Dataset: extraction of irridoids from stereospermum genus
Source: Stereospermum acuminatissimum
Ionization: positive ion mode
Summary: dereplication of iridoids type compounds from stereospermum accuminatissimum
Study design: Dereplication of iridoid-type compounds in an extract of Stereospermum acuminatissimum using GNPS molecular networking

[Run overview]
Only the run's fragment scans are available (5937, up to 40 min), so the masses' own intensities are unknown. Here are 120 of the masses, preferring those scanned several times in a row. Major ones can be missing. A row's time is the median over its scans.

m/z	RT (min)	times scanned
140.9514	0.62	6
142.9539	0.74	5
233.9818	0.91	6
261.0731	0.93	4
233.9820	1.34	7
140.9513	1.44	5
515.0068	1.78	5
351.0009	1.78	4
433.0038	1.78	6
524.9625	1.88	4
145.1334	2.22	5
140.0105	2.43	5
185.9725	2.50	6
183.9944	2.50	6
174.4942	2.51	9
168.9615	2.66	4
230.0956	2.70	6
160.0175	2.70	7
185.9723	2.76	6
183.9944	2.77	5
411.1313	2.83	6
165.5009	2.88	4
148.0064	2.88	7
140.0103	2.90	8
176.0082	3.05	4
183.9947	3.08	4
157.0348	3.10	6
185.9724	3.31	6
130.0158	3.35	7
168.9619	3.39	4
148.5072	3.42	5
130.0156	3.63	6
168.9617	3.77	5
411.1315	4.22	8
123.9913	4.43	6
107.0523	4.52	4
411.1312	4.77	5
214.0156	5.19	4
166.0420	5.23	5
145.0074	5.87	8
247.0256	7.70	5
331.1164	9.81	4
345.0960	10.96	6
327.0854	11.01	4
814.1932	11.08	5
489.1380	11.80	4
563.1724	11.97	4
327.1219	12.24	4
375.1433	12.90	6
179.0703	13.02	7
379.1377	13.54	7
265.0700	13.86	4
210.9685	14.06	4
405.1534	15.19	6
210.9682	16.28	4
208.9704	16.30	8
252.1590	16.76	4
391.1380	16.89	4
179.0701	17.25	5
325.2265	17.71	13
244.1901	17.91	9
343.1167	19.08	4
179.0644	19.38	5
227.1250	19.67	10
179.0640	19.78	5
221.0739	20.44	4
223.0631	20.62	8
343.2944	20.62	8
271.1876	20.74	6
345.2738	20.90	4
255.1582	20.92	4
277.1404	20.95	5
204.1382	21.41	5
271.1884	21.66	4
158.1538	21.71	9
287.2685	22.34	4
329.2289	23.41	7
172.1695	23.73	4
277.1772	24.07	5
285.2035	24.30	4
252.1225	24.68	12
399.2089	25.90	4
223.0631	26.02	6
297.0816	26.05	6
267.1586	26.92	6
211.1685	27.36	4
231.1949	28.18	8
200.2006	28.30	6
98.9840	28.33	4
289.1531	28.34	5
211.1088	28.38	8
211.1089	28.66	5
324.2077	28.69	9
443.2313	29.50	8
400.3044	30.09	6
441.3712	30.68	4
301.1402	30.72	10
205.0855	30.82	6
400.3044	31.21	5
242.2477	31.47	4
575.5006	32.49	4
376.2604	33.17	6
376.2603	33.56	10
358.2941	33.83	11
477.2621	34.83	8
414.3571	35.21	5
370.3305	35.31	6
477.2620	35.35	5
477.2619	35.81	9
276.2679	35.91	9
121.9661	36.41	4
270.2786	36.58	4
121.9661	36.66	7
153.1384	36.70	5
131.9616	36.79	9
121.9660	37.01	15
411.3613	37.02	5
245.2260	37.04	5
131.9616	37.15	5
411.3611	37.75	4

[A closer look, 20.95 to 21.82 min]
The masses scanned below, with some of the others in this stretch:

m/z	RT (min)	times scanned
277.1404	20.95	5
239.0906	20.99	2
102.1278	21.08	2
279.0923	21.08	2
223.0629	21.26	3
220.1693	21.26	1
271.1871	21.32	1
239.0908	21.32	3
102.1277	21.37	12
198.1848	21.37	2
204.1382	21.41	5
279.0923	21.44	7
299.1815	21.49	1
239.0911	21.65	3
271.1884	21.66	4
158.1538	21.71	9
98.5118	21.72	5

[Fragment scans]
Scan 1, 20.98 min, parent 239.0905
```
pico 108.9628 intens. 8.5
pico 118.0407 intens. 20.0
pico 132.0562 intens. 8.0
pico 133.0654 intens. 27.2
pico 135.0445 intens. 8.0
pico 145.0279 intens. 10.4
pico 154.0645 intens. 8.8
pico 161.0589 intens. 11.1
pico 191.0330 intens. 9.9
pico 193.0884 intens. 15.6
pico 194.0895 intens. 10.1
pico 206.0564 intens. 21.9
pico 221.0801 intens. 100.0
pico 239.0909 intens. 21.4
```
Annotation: Composition C12H15O5+; not identified further. Estimated probability 1.00.
Peak assignments:
  118.0407: C8H6O+•
  133.0654: C9H9O+
  135.0445: C8H7O2+
  145.0279: C9H5O2+
  161.0589: C10H9O2+
  191.0330: C10H7O4+
  221.0801: C12H13O4+
  239.0909: C12H15O5+ (precursor)

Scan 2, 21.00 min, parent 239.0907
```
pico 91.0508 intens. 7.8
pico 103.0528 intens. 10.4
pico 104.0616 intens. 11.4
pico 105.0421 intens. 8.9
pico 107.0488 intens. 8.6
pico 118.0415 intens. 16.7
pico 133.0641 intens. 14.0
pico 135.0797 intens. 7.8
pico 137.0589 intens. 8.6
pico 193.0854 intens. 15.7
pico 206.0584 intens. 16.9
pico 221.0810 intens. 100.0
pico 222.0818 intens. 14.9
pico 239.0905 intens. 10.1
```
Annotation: Composition C12H15O5+; not identified further. Estimated probability 0.99.
Peak assignments:
  104.0616: C8H8+•
  107.0488: C7H7O+
  118.0415: C8H6O+•
  133.0641: C9H9O+
  135.0797: C9H11O+
  137.0589: C8H9O2+
  193.0854: C11H13O3+
  206.0584: C11H10O4+•
  221.0810: C12H13O4+
  239.0905: C12H15O5+ (precursor)

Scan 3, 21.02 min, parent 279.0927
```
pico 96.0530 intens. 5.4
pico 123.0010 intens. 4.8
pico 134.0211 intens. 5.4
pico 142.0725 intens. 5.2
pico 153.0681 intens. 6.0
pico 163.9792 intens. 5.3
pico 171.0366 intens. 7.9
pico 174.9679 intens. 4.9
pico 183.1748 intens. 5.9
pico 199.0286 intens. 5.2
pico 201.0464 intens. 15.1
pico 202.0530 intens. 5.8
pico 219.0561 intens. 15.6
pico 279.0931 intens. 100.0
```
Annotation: Tentative composition C18H16OP+.

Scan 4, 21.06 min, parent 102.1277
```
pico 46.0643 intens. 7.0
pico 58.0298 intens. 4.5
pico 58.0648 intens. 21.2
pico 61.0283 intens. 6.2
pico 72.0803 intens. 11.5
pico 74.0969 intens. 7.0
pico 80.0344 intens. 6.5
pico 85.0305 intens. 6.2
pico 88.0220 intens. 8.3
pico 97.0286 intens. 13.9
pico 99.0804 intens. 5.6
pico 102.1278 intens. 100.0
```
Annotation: Tentative composition C6H16N+. This spectrum alone may not be enough to confirm it.

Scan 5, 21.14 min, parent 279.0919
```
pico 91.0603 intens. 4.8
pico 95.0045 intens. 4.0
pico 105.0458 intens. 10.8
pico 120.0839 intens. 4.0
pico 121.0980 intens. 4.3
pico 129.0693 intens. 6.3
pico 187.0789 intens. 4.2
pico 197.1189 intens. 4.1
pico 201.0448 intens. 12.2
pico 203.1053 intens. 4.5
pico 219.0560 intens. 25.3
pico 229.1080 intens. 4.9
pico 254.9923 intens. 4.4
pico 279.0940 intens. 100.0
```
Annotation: Tentative composition C18H16OP+.

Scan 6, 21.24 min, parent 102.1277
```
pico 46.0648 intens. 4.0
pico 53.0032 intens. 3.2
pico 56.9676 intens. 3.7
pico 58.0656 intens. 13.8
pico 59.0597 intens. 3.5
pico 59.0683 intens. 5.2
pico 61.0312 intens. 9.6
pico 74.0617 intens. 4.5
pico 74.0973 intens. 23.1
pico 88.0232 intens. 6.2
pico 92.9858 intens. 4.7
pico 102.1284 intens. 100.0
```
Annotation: Tentatively Triethylamine, CCN(CC)CC (C6H15N, [M+H]+). Estimated probability 0.63. Likely class: Organonitrogen compounds. A better scan would help confirm this.
Chance of each structure for C6H15N [M+H]+:
  0.63 Triethylamine, CCN(CC)CC
  0.37 something else
Peak assignments:
  46.0648: C2H8N+
  58.0656: C3H8N+
  74.0973: C4H12N+
  102.1284: C6H16N+ (precursor)

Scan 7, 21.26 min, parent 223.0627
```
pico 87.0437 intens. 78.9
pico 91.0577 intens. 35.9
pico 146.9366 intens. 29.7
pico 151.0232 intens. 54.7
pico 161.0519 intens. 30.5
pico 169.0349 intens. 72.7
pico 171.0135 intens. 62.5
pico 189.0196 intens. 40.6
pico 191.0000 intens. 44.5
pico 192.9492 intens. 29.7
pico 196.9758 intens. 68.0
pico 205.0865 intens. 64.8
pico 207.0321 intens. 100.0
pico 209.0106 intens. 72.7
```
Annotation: By mass alone: 87.0437 C4H7O2+.

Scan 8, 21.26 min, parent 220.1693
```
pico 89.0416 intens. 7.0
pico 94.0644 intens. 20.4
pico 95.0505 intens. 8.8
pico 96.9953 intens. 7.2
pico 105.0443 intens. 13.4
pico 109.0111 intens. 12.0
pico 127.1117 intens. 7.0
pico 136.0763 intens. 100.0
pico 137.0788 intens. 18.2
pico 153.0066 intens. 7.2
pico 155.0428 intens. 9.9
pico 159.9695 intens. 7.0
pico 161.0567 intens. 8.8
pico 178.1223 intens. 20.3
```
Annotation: C14H22NO+; most likely C14H21NO as [M+H]+. No structure assigned. Estimated probability 0.76.
Peak assignments:
  94.0644: C6H8N+
  127.1117: C8H15O+
  136.0763: C8H10NO+
  178.1223: C11H16NO+

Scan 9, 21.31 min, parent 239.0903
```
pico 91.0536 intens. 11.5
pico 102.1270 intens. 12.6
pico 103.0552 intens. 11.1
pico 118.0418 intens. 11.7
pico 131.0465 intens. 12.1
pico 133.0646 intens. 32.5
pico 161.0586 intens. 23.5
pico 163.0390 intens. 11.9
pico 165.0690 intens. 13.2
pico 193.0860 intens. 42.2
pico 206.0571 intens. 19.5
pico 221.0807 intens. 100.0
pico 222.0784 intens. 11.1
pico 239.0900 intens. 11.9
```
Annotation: Composition C12H15O5+; not identified further. Estimated probability 1.00.
Peak assignments:
  91.0536: C7H7+
  103.0552: C8H7+
  118.0418: C8H6O+•
  133.0646: C9H9O+
  163.0390: C9H7O3+
  193.0860: C11H13O3+
  206.0571: C11H10O4+•
  221.0807: C12H13O4+
  239.0900: C12H15O5+ (precursor)

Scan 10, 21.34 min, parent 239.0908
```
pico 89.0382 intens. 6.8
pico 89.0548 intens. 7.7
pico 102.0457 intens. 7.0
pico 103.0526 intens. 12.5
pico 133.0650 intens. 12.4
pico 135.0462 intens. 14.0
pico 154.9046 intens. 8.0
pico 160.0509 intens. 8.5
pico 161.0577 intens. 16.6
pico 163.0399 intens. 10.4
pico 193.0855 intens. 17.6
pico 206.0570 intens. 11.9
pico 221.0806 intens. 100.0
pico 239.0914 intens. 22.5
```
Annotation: Composition C12H15O5+; not identified further. Estimated probability 1.00.
Peak assignments:
  89.0382: C7H5+
  133.0650: C9H9O+
  163.0399: C9H7O3+
  193.0855: C11H13O3+
  206.0570: C11H10O4+•
  221.0806: C12H13O4+
  239.0914: C12H15O5+ (precursor)

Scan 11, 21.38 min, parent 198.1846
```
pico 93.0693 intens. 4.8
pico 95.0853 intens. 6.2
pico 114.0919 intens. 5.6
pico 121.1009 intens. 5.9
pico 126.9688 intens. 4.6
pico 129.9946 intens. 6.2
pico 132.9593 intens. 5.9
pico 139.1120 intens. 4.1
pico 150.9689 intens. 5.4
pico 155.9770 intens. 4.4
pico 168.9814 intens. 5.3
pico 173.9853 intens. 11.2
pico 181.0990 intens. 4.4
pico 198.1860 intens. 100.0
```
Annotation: Tentative composition C12H24NO+.

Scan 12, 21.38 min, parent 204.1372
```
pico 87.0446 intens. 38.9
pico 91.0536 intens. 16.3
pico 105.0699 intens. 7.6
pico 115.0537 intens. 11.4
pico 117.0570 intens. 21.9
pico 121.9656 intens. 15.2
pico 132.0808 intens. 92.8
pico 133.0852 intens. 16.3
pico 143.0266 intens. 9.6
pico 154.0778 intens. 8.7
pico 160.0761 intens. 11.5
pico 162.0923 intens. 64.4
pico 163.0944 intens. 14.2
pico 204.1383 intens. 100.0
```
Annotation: Tentative composition C13H18NO+. Estimated probability 0.57.
Peak assignments:
  91.0536: C7H7+
  105.0699: C8H9+
  115.0537: C9H7+
  117.0570: C8H7N+•
  132.0808: C9H10N+
  160.0761: C10H10NO+
  162.0923: C10H12NO+
  204.1383: C13H18NO+ (precursor)

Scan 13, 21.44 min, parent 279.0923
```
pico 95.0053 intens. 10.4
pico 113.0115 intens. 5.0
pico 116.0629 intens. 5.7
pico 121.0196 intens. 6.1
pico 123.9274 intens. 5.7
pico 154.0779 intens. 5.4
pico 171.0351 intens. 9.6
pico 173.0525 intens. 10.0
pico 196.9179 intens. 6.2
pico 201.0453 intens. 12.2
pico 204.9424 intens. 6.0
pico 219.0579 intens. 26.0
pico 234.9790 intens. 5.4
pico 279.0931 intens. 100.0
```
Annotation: Composition C18H16OP+; not identified further.

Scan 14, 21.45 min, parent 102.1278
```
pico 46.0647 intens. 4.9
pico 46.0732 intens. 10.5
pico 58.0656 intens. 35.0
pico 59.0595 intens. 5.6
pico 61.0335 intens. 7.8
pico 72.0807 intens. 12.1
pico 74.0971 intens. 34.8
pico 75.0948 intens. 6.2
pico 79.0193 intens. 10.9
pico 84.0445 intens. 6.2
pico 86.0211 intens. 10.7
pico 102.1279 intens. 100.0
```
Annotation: Tentatively Triethylamine, CCN(CC)CC (C6H15N, [M+H]+). A better scan would help confirm this. Estimated probability 0.61.
Chance of each structure for C6H15N [M+H]+:
  0.61 Triethylamine, CCN(CC)CC
  0.39 something else
Peak assignments:
  46.0647: C2H8N+
  58.0656: C3H8N+
  72.0807: C4H10N+
  74.0971: C4H12N+
  102.1279: C6H16N+ (precursor)

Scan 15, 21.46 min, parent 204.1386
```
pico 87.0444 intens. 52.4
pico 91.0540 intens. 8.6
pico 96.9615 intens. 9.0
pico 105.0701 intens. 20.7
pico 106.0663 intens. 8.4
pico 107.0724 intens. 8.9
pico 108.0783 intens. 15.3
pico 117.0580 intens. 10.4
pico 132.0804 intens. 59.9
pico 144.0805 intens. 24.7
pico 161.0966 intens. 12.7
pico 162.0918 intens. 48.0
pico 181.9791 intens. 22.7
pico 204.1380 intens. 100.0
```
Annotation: Mass differences fit C3H6 to 162.0918. By mass alone: 144.0805 C10H10N+, 132.0804 C9H10N+, 105.0701 C8H9+, 91.0540 C7H7+.

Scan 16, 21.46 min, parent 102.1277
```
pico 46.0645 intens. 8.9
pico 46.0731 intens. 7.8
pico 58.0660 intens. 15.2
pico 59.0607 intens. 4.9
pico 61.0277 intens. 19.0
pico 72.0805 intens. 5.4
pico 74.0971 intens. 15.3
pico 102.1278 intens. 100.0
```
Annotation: C6H16N+; most likely C6H15N as [M+H]+. No structure assigned. Estimated probability 0.93.
Chance of each structure for C6H15N [M+H]+:
  0.40 Triethylamine, CCN(CC)CC
  0.05 hexylamine, CCCCCCN
  0.55 something else
Peak assignments:
  46.0645: C2H8N+
  58.0660: C3H8N+
  72.0805: C4H10N+
  74.0971: C4H12N+
  102.1278: C6H16N+ (precursor)

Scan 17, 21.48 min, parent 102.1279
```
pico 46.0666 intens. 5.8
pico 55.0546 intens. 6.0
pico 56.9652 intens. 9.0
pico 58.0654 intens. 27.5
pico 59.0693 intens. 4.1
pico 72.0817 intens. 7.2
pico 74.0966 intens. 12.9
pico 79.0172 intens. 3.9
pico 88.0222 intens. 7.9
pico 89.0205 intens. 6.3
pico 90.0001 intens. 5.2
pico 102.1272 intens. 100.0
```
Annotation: C6H16N+; most likely C6H15N as [M+H]+. No structure assigned. Estimated probability 0.91. Likely class: Organonitrogen compounds.
Chance of each structure for C6H15N [M+H]+:
  0.37 Triethylamine, CCN(CC)CC
  0.63 something else
Peak assignments:
  55.0546: C4H7+
  58.0654: C3H8N+
  72.0817: C4H10N+
  74.0966: C4H12N+
  102.1272: C6H16N+ (precursor)

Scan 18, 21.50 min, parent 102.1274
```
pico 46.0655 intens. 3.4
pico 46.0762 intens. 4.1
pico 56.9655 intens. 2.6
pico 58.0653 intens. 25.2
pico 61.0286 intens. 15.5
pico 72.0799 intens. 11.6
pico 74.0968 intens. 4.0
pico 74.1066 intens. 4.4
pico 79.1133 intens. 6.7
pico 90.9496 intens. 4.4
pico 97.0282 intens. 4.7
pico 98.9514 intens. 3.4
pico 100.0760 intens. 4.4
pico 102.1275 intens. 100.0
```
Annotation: Composition C6H16N+; not identified further. A better scan would help confirm this.

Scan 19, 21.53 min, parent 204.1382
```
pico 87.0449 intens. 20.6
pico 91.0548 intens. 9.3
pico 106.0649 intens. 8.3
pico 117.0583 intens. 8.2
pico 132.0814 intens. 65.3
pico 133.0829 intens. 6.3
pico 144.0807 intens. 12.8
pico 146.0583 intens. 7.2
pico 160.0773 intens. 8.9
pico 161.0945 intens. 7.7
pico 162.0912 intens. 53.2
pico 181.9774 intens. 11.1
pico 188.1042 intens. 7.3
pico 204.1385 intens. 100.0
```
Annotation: Tentative composition C13H18NO+. Estimated probability 0.57.
Peak assignments:
  91.0548: C7H7+
  106.0649: C7H8N+
  117.0583: C8H7N+•
  132.0814: C9H10N+
  144.0807: C10H10N+
  162.0912: C10H12NO+
  204.1385: C13H18NO+ (precursor)

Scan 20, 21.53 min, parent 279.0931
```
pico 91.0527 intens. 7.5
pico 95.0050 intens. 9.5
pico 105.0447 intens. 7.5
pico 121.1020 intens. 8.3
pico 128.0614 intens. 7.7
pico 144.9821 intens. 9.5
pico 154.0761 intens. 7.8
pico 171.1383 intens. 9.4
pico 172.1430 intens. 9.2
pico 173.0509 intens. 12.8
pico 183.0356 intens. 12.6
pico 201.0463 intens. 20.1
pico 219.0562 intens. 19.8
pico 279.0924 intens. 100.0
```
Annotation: Tentatively Triphenylphosphine oxide, O=P(c1ccccc1)(c1ccccc1)c1ccccc1 (C18H15OP, [M+H]+).

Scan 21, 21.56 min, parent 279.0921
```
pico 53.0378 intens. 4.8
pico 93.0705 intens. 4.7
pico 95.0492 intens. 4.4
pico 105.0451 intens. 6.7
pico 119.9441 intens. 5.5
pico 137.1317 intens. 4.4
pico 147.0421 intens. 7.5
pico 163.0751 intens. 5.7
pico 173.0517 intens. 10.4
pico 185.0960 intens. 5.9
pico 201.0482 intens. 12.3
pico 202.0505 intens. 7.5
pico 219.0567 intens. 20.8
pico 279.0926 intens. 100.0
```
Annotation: Tentative composition C18H16OP+.

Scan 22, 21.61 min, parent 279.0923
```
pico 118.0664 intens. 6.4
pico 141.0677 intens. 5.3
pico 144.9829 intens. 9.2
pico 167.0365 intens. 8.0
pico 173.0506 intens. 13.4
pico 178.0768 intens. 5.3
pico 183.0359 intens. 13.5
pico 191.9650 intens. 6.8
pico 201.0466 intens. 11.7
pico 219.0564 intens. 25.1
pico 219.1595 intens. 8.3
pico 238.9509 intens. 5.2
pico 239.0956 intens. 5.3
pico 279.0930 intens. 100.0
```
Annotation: Tentative composition C18H16OP+.

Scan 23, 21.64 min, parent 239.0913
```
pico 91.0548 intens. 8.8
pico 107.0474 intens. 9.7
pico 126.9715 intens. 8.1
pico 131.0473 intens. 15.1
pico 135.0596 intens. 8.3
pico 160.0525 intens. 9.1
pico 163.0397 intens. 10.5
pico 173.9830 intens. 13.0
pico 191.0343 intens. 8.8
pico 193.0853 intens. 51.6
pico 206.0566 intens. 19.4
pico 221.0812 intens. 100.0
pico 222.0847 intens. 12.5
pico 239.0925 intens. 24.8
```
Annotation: Composition C12H15O5+; not identified further. Estimated probability 0.96.
Peak assignments:
  91.0548: C7H7+
  163.0397: C9H7O3+
  191.0343: C10H7O4+
  193.0853: C11H13O3+
  206.0566: C11H10O4+•
  221.0812: C12H13O4+
  239.0925: C12H15O5+ (precursor)

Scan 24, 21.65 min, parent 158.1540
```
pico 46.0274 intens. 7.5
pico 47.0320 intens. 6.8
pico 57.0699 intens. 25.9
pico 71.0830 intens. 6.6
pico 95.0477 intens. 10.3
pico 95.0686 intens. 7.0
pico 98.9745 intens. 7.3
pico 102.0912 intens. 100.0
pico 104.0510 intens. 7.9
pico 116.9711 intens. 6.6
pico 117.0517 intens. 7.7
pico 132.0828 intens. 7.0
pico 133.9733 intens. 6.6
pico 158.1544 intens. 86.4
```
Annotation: C9H20NO+; most likely C9H19NO as [M+H]+. No structure assigned. A better scan would help confirm this. Estimated probability 0.80.
Peak assignments:
  57.0699: C4H9+
  102.0912: C5H12NO+
  158.1544: C9H20NO+ (precursor)

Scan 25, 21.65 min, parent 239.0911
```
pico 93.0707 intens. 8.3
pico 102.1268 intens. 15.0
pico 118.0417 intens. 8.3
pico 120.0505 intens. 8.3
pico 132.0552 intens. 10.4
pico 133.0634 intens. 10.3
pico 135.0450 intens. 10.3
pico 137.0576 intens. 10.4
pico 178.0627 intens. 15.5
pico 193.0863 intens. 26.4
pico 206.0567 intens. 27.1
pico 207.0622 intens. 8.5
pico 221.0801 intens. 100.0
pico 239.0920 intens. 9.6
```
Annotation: Composition C12H15O5+; not identified further. Estimated probability 0.96.
Peak assignments:
  93.0707: C7H9+
  135.0450: C8H7O2+
  178.0627: C10H10O3+•
  193.0863: C11H13O3+
  206.0567: C11H10O4+•
  221.0801: C12H13O4+
  239.0920: C12H15O5+ (precursor)

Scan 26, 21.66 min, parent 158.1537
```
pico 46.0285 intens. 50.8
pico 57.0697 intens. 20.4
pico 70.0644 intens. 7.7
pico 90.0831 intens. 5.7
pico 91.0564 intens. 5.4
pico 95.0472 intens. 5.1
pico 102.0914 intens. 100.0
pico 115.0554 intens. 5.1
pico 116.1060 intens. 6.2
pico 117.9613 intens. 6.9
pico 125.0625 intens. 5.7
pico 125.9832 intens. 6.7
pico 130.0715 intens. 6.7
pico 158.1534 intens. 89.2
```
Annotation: C9H20NO+; most likely C9H19NO as [M+H]+. No structure assigned. Estimated probability 0.86.
Peak assignments:
  46.0285: CH4NO+
  57.0697: C4H9+
  70.0644: C4H8N+
  102.0914: C5H12NO+
  158.1534: C9H20NO+ (precursor)

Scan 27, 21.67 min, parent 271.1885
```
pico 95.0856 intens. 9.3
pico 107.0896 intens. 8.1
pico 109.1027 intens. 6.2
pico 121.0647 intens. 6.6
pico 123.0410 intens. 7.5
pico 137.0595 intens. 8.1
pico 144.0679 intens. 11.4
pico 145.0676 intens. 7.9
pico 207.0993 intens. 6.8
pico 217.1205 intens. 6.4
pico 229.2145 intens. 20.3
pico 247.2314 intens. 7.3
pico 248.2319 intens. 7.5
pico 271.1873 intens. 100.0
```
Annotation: No confident match or formula.

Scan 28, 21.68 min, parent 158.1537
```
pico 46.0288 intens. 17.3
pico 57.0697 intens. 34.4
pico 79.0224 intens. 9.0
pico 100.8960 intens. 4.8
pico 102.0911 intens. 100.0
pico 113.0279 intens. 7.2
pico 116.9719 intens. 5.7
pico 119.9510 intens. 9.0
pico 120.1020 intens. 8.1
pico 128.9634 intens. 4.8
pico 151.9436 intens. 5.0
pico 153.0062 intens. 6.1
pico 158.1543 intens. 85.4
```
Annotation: C9H20NO+; most likely C9H19NO as [M+H]+. No structure assigned. A better scan would help confirm this. Estimated probability 0.80.
Peak assignments:
  46.0288: CH4NO+
  57.0697: C4H9+
  102.0911: C5H12NO+
  158.1543: C9H20NO+ (precursor)

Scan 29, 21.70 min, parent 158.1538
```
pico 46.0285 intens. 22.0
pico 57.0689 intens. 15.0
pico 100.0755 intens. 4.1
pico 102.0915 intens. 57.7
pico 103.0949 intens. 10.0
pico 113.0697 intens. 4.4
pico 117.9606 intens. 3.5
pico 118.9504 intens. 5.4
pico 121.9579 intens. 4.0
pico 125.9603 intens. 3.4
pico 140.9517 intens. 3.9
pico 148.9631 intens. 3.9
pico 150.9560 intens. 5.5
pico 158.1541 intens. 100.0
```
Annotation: C9H20NO+; most likely C9H19NO as [M+H]+. No structure assigned. A better scan would help confirm this. Estimated probability 0.80.
Peak assignments:
  46.0285: CH4NO+
  57.0689: C4H9+
  100.0755: C5H10NO+
  102.0915: C5H12NO+
  158.1541: C9H20NO+ (precursor)

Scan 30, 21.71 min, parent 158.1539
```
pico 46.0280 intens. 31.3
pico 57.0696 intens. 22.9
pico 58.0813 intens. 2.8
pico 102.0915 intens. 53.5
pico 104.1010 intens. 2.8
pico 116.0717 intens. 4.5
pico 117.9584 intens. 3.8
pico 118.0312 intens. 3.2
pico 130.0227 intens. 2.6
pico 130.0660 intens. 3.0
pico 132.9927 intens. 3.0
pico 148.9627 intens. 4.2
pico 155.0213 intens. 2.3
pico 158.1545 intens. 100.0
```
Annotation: C9H20NO+; most likely C9H19NO as [M+H]+. No structure assigned. A better scan would help confirm this. Estimated probability 0.80.
Peak assignments:
  46.0280: CH4NO+
  57.0696: C4H9+
  102.0915: C5H12NO+
  158.1545: C9H20NO+ (precursor)

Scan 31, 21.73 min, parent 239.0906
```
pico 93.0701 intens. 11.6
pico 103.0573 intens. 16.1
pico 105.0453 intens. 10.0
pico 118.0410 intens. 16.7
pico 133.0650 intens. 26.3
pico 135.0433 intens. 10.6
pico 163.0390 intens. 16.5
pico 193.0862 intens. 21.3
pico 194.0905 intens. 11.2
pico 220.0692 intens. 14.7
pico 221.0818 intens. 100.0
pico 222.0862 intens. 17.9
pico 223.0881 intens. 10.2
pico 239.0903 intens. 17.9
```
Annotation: Composition C12H15O5+; not identified further. Estimated probability 1.00.
Peak assignments:
  93.0701: C7H9+
  118.0410: C8H6O+•
  133.0650: C9H9O+
  135.0433: C8H7O2+
  163.0390: C9H7O3+
  193.0862: C11H13O3+
  221.0818: C12H13O4+
  239.0903: C12H15O5+ (precursor)

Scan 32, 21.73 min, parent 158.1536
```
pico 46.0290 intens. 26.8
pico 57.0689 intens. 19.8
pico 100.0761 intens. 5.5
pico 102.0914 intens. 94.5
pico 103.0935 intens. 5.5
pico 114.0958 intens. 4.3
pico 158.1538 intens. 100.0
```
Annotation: C9H20NO+; most likely C9H19NO as [M+H]+. No structure assigned. A better scan would help confirm this. Estimated probability 0.80.
Peak assignments:
  46.0290: CH4NO+
  57.0689: C4H9+
  100.0761: C5H10NO+
  102.0914: C5H12NO+
  158.1538: C9H20NO+ (precursor)

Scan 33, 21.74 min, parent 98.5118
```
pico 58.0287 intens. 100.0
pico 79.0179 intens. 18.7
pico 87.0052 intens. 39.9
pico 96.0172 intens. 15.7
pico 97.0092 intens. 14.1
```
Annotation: No annotation.

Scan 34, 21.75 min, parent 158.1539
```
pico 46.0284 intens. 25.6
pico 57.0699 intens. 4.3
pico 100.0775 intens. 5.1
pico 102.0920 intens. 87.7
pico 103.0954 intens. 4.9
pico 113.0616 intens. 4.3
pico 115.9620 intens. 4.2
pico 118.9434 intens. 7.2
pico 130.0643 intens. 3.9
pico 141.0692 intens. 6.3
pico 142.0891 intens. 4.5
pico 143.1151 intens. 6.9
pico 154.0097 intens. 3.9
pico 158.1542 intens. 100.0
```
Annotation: C9H20NO+; most likely C9H19NO as [M+H]+. No structure assigned. A better scan would help confirm this. Estimated probability 0.79.
Peak assignments:
  46.0284: CH4NO+
  57.0699: C4H9+
  102.0920: C5H12NO+
  158.1542: C9H20NO+ (precursor)

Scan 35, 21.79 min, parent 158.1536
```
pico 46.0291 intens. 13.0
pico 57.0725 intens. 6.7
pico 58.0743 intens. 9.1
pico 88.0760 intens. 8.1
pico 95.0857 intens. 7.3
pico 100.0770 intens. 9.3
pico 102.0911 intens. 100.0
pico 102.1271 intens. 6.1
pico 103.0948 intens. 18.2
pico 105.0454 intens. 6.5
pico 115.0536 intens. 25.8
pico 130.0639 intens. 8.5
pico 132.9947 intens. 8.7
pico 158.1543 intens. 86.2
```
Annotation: C9H20NO+; most likely C9H19NO as [M+H]+. No structure assigned. Estimated probability 0.70.
Peak assignments:
  46.0291: CH4NO+
  88.0760: C4H10NO+
  95.0857: C7H11+
  102.0911: C5H12NO+
  102.1271: C6H16N+
  158.1543: C9H20NO+ (precursor)

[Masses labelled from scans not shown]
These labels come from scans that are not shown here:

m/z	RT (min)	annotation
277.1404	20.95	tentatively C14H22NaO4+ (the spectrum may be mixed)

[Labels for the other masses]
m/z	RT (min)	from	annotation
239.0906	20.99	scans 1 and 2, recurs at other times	C12H15O5+ (perhaps background, or a peak's tail)
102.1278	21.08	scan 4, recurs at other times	tentatively C6H16N+ (perhaps background, or a peak's tail)
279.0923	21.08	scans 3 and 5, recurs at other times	tentatively C18H16OP+ (perhaps background, or a peak's tail)
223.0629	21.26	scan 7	unlabelled
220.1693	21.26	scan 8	probably C14H21NO [M+H]+
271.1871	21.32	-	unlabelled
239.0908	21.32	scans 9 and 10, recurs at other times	C12H15O5+ (perhaps background, or a peak's tail)
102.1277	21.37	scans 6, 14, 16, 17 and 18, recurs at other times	tentatively Triethylamine, C6H15N [M+H]+, usually a lab contaminant (perhaps background, or a peak's tail)
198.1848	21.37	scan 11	tentatively C12H24NO+
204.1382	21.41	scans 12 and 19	tentatively C13H18NO+
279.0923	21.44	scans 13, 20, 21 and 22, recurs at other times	tentatively Triphenylphosphine oxide, C18H15OP [M+H]+, usually a lab contaminant (perhaps background, or a peak's tail)
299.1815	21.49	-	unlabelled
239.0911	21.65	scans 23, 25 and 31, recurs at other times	C12H15O5+ (perhaps background, or a peak's tail)
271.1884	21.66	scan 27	unlabelled
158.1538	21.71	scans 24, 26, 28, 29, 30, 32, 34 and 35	probably C9H19NO [M+H]+
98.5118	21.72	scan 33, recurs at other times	unlabelled (perhaps background, or a peak's tail)